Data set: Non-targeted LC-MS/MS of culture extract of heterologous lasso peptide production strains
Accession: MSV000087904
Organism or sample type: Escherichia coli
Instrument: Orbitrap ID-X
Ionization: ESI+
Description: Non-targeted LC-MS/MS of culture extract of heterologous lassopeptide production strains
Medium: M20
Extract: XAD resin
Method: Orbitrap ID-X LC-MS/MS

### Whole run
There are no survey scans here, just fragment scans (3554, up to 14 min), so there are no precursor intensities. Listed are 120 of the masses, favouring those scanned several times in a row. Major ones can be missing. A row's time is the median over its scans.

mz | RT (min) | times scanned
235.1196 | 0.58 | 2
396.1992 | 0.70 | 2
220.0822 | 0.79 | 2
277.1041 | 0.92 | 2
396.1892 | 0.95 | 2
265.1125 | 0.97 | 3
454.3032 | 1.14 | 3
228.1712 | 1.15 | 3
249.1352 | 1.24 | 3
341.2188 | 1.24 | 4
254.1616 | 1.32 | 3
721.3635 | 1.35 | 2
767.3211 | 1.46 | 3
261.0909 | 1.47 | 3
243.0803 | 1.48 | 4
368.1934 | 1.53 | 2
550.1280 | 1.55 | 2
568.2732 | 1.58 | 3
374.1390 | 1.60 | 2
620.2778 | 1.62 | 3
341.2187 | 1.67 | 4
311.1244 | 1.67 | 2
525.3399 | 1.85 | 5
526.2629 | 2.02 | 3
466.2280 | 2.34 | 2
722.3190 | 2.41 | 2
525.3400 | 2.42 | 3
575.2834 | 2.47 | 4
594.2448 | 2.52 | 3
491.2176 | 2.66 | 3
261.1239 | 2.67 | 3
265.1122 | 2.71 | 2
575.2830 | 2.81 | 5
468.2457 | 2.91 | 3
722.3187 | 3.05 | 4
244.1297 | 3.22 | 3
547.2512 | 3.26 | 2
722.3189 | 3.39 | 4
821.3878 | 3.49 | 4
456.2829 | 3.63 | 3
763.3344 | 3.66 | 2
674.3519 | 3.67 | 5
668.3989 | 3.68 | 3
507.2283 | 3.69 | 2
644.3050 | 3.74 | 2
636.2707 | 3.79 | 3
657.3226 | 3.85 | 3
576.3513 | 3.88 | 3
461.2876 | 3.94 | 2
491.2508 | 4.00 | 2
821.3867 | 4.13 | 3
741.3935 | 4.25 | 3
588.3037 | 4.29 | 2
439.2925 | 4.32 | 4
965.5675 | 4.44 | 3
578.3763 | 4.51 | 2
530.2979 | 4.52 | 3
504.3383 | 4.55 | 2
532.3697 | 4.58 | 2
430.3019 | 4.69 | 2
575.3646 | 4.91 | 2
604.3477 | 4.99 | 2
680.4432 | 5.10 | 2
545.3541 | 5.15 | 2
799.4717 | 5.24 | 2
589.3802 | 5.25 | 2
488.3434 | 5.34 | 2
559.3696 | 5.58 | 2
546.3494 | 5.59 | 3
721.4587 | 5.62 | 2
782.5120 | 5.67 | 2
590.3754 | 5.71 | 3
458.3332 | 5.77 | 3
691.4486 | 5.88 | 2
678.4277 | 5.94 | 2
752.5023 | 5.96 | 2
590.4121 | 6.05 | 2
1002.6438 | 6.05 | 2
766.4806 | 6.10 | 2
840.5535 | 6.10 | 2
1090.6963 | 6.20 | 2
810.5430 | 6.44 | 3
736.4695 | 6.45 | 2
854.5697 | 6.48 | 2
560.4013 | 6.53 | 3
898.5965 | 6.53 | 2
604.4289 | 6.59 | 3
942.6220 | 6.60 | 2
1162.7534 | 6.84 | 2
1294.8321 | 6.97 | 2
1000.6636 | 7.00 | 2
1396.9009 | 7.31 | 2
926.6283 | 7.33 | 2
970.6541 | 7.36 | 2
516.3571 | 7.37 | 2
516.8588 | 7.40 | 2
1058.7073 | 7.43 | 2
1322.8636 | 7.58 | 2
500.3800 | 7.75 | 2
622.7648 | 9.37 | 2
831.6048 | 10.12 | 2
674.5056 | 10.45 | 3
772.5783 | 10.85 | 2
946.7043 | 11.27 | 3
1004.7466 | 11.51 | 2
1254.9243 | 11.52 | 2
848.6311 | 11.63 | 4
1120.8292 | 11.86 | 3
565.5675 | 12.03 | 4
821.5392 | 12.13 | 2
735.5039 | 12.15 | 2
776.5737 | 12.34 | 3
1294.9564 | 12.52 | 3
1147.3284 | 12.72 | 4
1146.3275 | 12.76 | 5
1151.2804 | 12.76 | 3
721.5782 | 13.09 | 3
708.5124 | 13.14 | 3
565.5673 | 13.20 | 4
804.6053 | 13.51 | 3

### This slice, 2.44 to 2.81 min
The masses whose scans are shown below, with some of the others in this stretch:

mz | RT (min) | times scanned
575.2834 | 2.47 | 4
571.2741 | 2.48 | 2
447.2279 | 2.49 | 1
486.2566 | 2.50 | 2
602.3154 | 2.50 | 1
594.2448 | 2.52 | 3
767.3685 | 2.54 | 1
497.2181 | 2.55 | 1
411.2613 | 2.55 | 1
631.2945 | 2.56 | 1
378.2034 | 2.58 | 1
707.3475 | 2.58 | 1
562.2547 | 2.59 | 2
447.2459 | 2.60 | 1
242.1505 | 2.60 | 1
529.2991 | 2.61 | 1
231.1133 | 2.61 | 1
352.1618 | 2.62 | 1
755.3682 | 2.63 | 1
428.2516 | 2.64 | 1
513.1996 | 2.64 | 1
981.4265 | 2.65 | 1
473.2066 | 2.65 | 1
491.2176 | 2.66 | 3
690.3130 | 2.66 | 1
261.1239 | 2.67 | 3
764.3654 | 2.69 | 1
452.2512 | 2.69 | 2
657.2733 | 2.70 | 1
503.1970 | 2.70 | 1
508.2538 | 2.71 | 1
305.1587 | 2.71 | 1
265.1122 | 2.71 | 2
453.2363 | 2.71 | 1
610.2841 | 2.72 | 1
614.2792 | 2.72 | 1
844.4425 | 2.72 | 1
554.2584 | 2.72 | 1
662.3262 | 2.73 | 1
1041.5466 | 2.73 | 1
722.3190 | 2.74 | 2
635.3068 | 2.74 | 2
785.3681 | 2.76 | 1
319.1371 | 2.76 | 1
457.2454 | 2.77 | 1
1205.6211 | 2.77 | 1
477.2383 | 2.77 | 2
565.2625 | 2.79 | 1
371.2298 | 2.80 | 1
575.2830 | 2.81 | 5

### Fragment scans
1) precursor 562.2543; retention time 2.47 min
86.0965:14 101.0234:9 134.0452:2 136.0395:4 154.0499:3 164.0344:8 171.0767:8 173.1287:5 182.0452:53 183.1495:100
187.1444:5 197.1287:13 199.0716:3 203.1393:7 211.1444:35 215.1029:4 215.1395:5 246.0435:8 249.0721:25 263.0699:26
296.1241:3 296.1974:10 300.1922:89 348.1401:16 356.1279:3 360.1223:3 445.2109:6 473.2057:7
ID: Likely formula C23H39N5O9S ([M+H]+, ion C23H40N5O9S+). (p = 0.82).
Peak formulas, by exact mass: 86.0965: C5H12N+ | 101.0234: C4H5O3+ | 136.0395: C7H6NO2+ | 164.0344: C8H6NO3+ | 171.0767: C7H11N2O3+ | 173.1287: C8H17N2O2+ | 182.0452: C8H8NO4+ | 183.1495: C10H19N2O+ | 187.1444: C9H19N2O2+ | 197.1287: C10H17N2O2+ | 203.1393: C9H19N2O3+ | 211.1444: C11H19N2O2+ | 215.1029: C9H15N2O4+ | 215.1395: C10H19N2O3+ | 246.0435: C9H12NO5S+ | 249.0721: C8H13N2O7+ | 296.1974: C15H26N3O3+ | 300.1922: C14H26N3O4+ | 348.1401: C13H22N3O8+ | 445.2109: C19H33N4O6S+ | 473.2057: C20H33N4O7S+ (C3H7NO2 lost)

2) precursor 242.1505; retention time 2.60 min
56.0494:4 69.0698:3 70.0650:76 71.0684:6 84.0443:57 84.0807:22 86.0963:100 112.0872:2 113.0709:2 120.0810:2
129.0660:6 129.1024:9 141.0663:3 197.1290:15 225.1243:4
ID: [M+H]+ of C11H19N3O3; a weak lead is CC(C)CC1NC(=O)C(CCC(N)=O)NC1=O or something close to it. (p = 0.59). Likely class: Carboxylic acids and derivatives.
Peak formulas, by exact mass: 56.0494: C3H6N+ | 70.0650: C4H8N+ | 84.0443: C4H6NO+ | 84.0807: C5H10N+ | 86.0963: C5H12N+ | 129.0660: C5H9N2O2+ | 129.1024: C6H13N2O+ | 197.1290: C10H17N2O2+ (CH3NO lost) | 225.1243: C11H17N2O3+ (NH3 lost)

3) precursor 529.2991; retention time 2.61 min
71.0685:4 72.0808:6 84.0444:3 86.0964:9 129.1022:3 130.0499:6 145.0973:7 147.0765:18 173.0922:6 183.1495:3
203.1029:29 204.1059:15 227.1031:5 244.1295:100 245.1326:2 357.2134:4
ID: Best ion formula, uncertain: C23H41N6O8+. (p = 0.56).
Peak formulas, by exact mass: 72.0808: C4H10N+ | 86.0964: C5H12N+ | 130.0499: C5H8NO3+ | 145.0973: C6H13N2O2+ | 147.0765: C5H11N2O3+ | 173.0922: C7H13N2O3+ | 203.1029: C8H15N2O4+ | 244.1295: C10H18N3O4+

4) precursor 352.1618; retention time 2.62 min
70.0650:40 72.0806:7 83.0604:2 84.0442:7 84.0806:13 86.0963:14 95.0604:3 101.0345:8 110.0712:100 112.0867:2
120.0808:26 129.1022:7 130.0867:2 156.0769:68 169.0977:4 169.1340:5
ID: Best ion formula, uncertain: C15H22N5O5+. (p = 0.66).
Peak formulas, by exact mass: 70.0650: C4H8N+ | 72.0806: C4H10N+ | 84.0442: C4H6NO+ | 84.0806: C5H10N+ | 86.0963: C5H12N+ | 101.0345: C3H5N2O2+ | 110.0712: C5H8N3+ | 120.0808: C8H10N+ | 129.1022: C6H13N2O+ | 156.0769: C6H10N3O2+ | 169.1340: C9H17N2O+

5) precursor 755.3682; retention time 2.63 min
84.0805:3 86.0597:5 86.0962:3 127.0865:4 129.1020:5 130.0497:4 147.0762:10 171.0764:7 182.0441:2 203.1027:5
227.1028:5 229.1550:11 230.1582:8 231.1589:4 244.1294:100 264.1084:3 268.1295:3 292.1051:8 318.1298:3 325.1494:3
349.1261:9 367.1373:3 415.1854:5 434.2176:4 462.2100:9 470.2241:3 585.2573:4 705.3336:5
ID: By mass alone: 171.0764 C7H11N2O3+, 147.0762 C5H11N2O3+.

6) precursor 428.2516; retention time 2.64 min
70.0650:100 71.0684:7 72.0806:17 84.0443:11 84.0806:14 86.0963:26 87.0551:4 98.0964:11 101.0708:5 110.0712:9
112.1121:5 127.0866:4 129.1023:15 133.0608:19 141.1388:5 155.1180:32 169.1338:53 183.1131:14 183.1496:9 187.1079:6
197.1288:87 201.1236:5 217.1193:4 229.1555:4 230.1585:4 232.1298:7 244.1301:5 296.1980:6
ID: Likely formula C19H33N5O6 ([M+H]+, ion C19H34N5O6+). (p = 0.77).
Peak formulas, by exact mass: 70.0650: C4H8N+ | 72.0806: C4H10N+ | 84.0443: C4H6NO+ | 84.0806: C5H10N+ | 86.0963: C5H12N+ | 87.0551: C3H7N2O+ | 98.0964: C6H12N+ | 101.0708: C4H9N2O+ | 110.0712: C5H8N3+ | 112.1121: C7H14N+ | 127.0866: C6H11N2O+ | 129.1023: C6H13N2O+ | 133.0608: C4H9N2O3+ | 141.1388: C8H17N2+ | 155.1180: C8H15N2O+ | 169.1338: C9H17N2O+ | 183.1131: C9H15N2O2+ | 183.1496: C10H19N2O+ | 187.1079: C8H15N2O3+ | 197.1288: C10H17N2O2+ | 201.1236: C9H17N2O3+ | 217.1193: C9H17N2O4+ | 229.1555: C11H21N2O3+ | 232.1298: C9H18N3O4+ | 244.1301: C10H18N3O4+ | 296.1980: C15H26N3O3+

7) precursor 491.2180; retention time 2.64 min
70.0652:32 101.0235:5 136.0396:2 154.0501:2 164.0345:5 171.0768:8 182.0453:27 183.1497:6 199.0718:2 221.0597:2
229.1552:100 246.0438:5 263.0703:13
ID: Composition C20H35N4O8S+; not identified further. (p = 1.00). Likely class: Polypeptides.
Peak formulas, by exact mass: 70.0652: C4H8N+ | 101.0235: C4H5O3+ | 164.0345: C8H6NO3+ | 171.0768: C7H11N2O3+ | 182.0453: C8H8NO4+ | 183.1497: C10H19N2O+ | 229.1552: C11H21N2O3+ | 246.0438: C9H12NO5S+

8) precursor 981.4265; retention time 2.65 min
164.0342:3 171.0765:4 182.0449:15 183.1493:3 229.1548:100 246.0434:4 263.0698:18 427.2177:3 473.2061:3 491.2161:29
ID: Best ion formula, uncertain: C40H69N8O16S2+. This ion alone may not settle the call. (p = 0.69).
Peak formulas, by exact mass: 171.0765: C7H11N2O3+ | 229.1548: C11H21N2O3+

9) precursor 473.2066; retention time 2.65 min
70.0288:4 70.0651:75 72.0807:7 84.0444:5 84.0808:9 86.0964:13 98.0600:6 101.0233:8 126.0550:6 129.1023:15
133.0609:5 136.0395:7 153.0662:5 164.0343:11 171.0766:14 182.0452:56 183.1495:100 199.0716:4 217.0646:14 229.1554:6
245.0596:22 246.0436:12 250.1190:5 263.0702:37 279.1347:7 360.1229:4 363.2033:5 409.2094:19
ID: By mass alone: 171.0766 C7H11N2O3+, 129.1023 C6H13N2O+, 126.0550 C6H8NO2+, 101.0233 C4H5O3+, 98.0600 C5H8NO+, 86.0964 C5H12N+, 84.0808 C5H10N+, 72.0807 C4H10N+, 70.0651 C4H8N+.

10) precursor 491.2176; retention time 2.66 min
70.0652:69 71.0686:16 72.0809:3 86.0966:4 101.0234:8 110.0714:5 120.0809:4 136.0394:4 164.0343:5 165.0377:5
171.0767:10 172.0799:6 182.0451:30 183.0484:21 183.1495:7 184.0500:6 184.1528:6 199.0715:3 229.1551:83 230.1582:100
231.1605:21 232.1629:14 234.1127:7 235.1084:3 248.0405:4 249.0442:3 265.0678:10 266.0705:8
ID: Composition C20H35N4O8S+; not identified further. (p = 0.95).
Peak formulas, by exact mass: 70.0652: C4H8N+ | 101.0234: C4H5O3+ | 110.0714: C5H8N3+ | 164.0343: C8H6NO3+ | 165.0377: C9H9OS+ | 171.0767: C7H11N2O3+ | 172.0799: C8H14NOS+ | 182.0451: C8H8NO4+ | 183.1495: C10H19N2O+ | 229.1551: C11H21N2O3+ | 230.1582: C12H24NOS+ | 234.1127: C13H16NO3+ | 248.0405: C8H10NO8+

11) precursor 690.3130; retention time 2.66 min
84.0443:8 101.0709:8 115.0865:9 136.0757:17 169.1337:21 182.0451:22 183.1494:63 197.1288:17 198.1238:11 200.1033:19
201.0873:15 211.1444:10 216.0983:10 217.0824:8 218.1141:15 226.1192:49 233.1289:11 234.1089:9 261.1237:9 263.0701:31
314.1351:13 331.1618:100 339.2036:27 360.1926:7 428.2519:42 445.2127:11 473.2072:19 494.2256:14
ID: By mass alone: 169.1337 C9H17N2O+, 136.0757 C8H10NO+, 115.0865 C5H11N2O+, 101.0709 C4H9N2O+, 84.0443 C4H6NO+.

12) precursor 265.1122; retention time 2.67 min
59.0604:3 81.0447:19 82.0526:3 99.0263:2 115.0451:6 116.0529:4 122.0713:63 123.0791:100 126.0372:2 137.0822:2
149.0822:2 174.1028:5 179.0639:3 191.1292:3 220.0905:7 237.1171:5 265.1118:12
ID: Composition C12H17N4OS+; not identified further. (p = 1.00). Likely class: Diazines.
Peak formulas, by exact mass: 81.0447: C4H5N2+ | 116.0529: C5H10NS+ | 122.0713: C6H8N3+ | 123.0791: C6H9N3+• | 174.1028: C10H12N3+ (C2H5NOS lost) | 220.0905: C11H14N3S+ (CH3NO lost) | 237.1171: C11H17N4S+ (CO lost) | 265.1118: precursor

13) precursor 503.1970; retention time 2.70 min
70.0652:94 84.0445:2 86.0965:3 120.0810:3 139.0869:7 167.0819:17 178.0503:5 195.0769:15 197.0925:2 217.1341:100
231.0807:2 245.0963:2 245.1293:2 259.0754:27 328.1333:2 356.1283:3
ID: By mass alone: 167.0819 C8H11N2O2+, 139.0869 C7H11N2O+, 70.0652 C4H8N+. Ranked ion formulas (unconfirmed): C32H27N2O4+, score 0.17.

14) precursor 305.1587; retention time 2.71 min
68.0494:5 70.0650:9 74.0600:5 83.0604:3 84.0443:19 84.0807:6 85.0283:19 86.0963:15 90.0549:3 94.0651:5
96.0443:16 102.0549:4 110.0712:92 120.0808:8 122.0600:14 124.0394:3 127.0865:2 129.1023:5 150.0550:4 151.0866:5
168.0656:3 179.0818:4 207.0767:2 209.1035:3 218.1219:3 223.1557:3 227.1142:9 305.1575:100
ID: By mass alone: 151.0866 C8H11N2O+, 129.1023 C6H13N2O+, 122.0600 C7H8NO+, 120.0808 C8H10N+, 110.0712 C5H8N3+, 96.0443 C5H6NO+, 94.0651 C6H8N+, 86.0963 C5H12N+, 85.0283 C4H5O2+, 84.0807 C5H10N+, 84.0443 C4H6NO+, 74.0600 C3H8NO+, 70.0650 C4H8N+, 68.0494 C4H6N+.

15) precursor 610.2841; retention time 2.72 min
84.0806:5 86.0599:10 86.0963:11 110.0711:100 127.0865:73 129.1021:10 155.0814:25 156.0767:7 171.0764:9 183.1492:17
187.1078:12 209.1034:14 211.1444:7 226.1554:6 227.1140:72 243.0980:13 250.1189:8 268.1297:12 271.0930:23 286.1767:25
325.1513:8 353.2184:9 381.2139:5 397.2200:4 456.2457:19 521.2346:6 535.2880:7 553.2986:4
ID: Neutral losses: C12H20O10 to 286.1767. By mass alone: 171.0764 C7H11N2O3+, 156.0767 C6H10N3O2+, 155.0814 C7H11N2O2+, 129.1021 C6H13N2O+, 127.0865 C6H11N2O+, 110.0711 C5H8N3+, 86.0963 C5H12N+, 86.0599 C4H8NO+, 84.0806 C5H10N+.

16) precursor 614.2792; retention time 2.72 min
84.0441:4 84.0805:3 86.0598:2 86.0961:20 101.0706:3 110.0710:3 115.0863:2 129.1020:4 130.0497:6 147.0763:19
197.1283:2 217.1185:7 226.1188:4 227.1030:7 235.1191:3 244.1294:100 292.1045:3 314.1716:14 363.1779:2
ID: By mass alone: 147.0763 C5H11N2O3+, 130.0497 C5H8NO3+, 86.0961 C5H12N+.

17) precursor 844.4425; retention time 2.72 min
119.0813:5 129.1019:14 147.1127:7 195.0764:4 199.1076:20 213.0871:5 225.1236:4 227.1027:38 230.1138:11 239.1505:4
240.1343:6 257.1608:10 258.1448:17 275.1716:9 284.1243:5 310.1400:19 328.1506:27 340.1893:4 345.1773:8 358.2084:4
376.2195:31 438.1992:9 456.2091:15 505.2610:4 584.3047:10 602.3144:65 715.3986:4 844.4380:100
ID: Best ion formula, uncertain: C36H62N9O14+. (p = 0.68).
Peak formulas, by exact mass: 119.0813: C4H11N2O2+ | 129.1019: C6H13N2O+ | 147.1127: C6H15N2O2+ | 195.0764: C9H11N2O3+ | 199.1076: C9H15N2O3+ | 213.0871: C9H13N2O4+ | 225.1236: C11H17N2O3+ | 227.1027: C10H15N2O4+ | 230.1138: C9H16N3O4+ | 239.1505: C11H19N4O2+ | 240.1343: C11H18N3O3+ | 257.1608: C11H21N4O3+ | 258.1448: C11H20N3O4+ | 275.1716: C11H23N4O4+ | 284.1243: C12H18N3O5+ | 310.1400: C14H20N3O5+ | 715.3986: C31H55N8O11+ | 844.4380: precursor

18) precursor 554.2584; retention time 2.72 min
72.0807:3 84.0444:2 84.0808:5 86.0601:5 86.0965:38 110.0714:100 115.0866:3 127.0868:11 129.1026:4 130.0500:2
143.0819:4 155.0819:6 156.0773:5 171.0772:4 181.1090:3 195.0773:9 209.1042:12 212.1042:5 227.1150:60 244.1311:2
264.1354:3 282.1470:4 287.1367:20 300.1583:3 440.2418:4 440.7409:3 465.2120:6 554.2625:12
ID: By mass alone: 155.0819 C7H11N2O2+, 127.0868 C6H11N2O+, 110.0714 C5H8N3+, 86.0965 C5H12N+.

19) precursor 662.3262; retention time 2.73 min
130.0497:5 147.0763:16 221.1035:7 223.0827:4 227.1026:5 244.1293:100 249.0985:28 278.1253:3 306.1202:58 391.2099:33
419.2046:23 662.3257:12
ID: Likely formula C29H43N9O9 ([M+H]+, ion C29H44N9O9+). (p = 0.98). Likely class: Polypeptides.
Possible structures for C29H43N9O9 [M+H]+ (probability): CC(C)CC(NC(=O)CNC(=O)C(Cc1cnc[nH]1)NC(=O)C1CCC(=O)N1)C(=O)N1CCCC1C(=O)NC(CCC(N)=O)C(=O)O (in silico) 0.12 | CCC(C)C(NC(=O)CNC(=O)C(Cc1cnc[nH]1)NC(=O)C1CCC(=O)N1)C(=O)N1CCCC1C(=O)NC(CCC(N)=O)C(=O)O (in silico) 0.09 | something else 0.79
Peak formulas, by exact mass: 130.0497: C5H8NO3+ | 147.0763: C5H11N2O3+ | 221.1035: C10H13N4O2+ | 223.0827: C9H11N4O3+ | 227.1026: C10H15N2O4+ | 244.1293: C10H18N3O4+ | 249.0985: C11H13N4O3+ | 391.2099: C18H27N6O4+ | 419.2046: C19H27N6O5+ | 662.3257: precursor

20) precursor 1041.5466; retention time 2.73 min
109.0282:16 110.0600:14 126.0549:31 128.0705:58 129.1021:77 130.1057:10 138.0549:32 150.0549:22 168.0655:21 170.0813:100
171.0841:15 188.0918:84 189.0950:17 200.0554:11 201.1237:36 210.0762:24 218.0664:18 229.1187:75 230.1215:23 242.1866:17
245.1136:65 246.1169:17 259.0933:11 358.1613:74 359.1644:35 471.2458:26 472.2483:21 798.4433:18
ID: By mass alone: 170.0813 C8H12NO3+, 168.0655 C8H10NO3+, 138.0549 C7H8NO2+, 129.1021 C6H13N2O+, 128.0705 C6H10NO2+, 126.0549 C6H8NO2+, 110.0600 C6H8NO+, 109.0282 C6H5O2+.

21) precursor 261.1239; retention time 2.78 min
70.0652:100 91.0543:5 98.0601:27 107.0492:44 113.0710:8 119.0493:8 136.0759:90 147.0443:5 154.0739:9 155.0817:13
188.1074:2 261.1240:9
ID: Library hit: cyclo(tyrosyl-prolyl); C14H16N2O3; [M+H]+; O=C1C(Cc2ccc(O)cc2)N=C(O)C2CCCN12. Class: Organic acids and derivatives > Carboxylic acids and derivatives.
Peak formulas, by exact mass: 70.0652: C4H8N+ pyrrolinium (proline/pyrrolidine immonium) | 98.0601: C5H8NO+ | 107.0492: C7H7O+ hydroxybenzyl | 113.0710: C5H9N2O+ | 119.0493: C8H7O+ | 136.0759: C8H10NO+ tyrosine immonium | 147.0443: C9H7O2+ | 155.0817: C7H11N2O2+ | 188.1074: C12H14NO+ (C2H3NO2 lost) | 261.1240: precursor

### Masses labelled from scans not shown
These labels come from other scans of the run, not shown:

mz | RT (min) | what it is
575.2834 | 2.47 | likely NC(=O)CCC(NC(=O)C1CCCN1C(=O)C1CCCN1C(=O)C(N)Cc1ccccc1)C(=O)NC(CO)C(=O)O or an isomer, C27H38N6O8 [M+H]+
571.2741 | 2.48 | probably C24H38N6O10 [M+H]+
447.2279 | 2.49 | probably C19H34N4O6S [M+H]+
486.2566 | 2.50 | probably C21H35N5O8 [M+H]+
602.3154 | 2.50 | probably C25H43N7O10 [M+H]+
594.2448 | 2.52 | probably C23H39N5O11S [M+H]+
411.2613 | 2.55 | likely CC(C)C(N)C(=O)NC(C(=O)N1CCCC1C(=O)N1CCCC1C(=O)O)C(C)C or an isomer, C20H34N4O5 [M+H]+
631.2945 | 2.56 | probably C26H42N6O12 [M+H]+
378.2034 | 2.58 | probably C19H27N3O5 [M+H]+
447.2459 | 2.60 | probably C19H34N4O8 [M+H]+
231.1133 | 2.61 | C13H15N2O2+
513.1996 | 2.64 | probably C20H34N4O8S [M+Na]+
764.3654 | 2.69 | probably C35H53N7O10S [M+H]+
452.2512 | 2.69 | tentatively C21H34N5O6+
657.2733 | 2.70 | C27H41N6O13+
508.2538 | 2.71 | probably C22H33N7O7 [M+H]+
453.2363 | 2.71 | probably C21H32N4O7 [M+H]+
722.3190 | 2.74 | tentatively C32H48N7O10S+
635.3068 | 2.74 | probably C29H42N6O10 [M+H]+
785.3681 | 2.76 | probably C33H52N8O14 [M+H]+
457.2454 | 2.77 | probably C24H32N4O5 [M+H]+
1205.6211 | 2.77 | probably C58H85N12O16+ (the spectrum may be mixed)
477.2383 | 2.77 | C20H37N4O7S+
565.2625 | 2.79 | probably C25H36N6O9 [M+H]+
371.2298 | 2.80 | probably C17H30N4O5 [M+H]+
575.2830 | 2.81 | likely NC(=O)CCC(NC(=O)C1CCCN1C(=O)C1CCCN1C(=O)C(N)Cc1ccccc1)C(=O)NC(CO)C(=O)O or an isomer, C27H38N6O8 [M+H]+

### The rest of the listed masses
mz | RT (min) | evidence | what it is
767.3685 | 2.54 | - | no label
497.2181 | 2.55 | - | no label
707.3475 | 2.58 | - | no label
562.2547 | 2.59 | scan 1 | probably C23H39N5O9S [M+H]+
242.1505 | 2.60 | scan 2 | tentatively CC(C)CC1NC(=O)C(CCC(N)=O)NC1=O or an isomer, C11H19N3O3 [M+H]+
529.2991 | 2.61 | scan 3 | tentatively C23H41N6O8+
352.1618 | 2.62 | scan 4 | tentatively C15H22N5O5+
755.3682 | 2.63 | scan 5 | no label
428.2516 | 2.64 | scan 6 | probably C19H33N5O6 [M+H]+
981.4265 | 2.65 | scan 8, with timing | probably [2M+H]+ of the molecule that gives 513.1996 (C20H34N4O8S)
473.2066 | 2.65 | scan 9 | no label
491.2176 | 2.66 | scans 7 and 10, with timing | probably [M+H]+ of the molecule that gives 513.1996 (C20H34N4O8S)
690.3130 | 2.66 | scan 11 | no label
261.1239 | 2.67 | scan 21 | putatively cyclo(tyrosyl-prolyl), C14H16N2O3 [M+H]+
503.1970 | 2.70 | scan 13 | no label
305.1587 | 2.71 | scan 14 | no label
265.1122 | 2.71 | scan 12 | C12H17N4OS+
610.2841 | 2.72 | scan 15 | no label
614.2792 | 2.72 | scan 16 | no label
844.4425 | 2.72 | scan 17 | tentatively C36H62N9O14+
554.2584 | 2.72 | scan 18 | no label
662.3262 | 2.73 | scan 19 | probably C29H43N9O9 [M+H]+
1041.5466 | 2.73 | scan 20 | no label
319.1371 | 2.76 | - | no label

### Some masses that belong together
- At 2.64 min, 3 masses probably come from one molecule, C20H34N4O8S: 513.1996 [M+Na]+, 491.2176 [M+H]+ and 981.4265 [2M+H]+.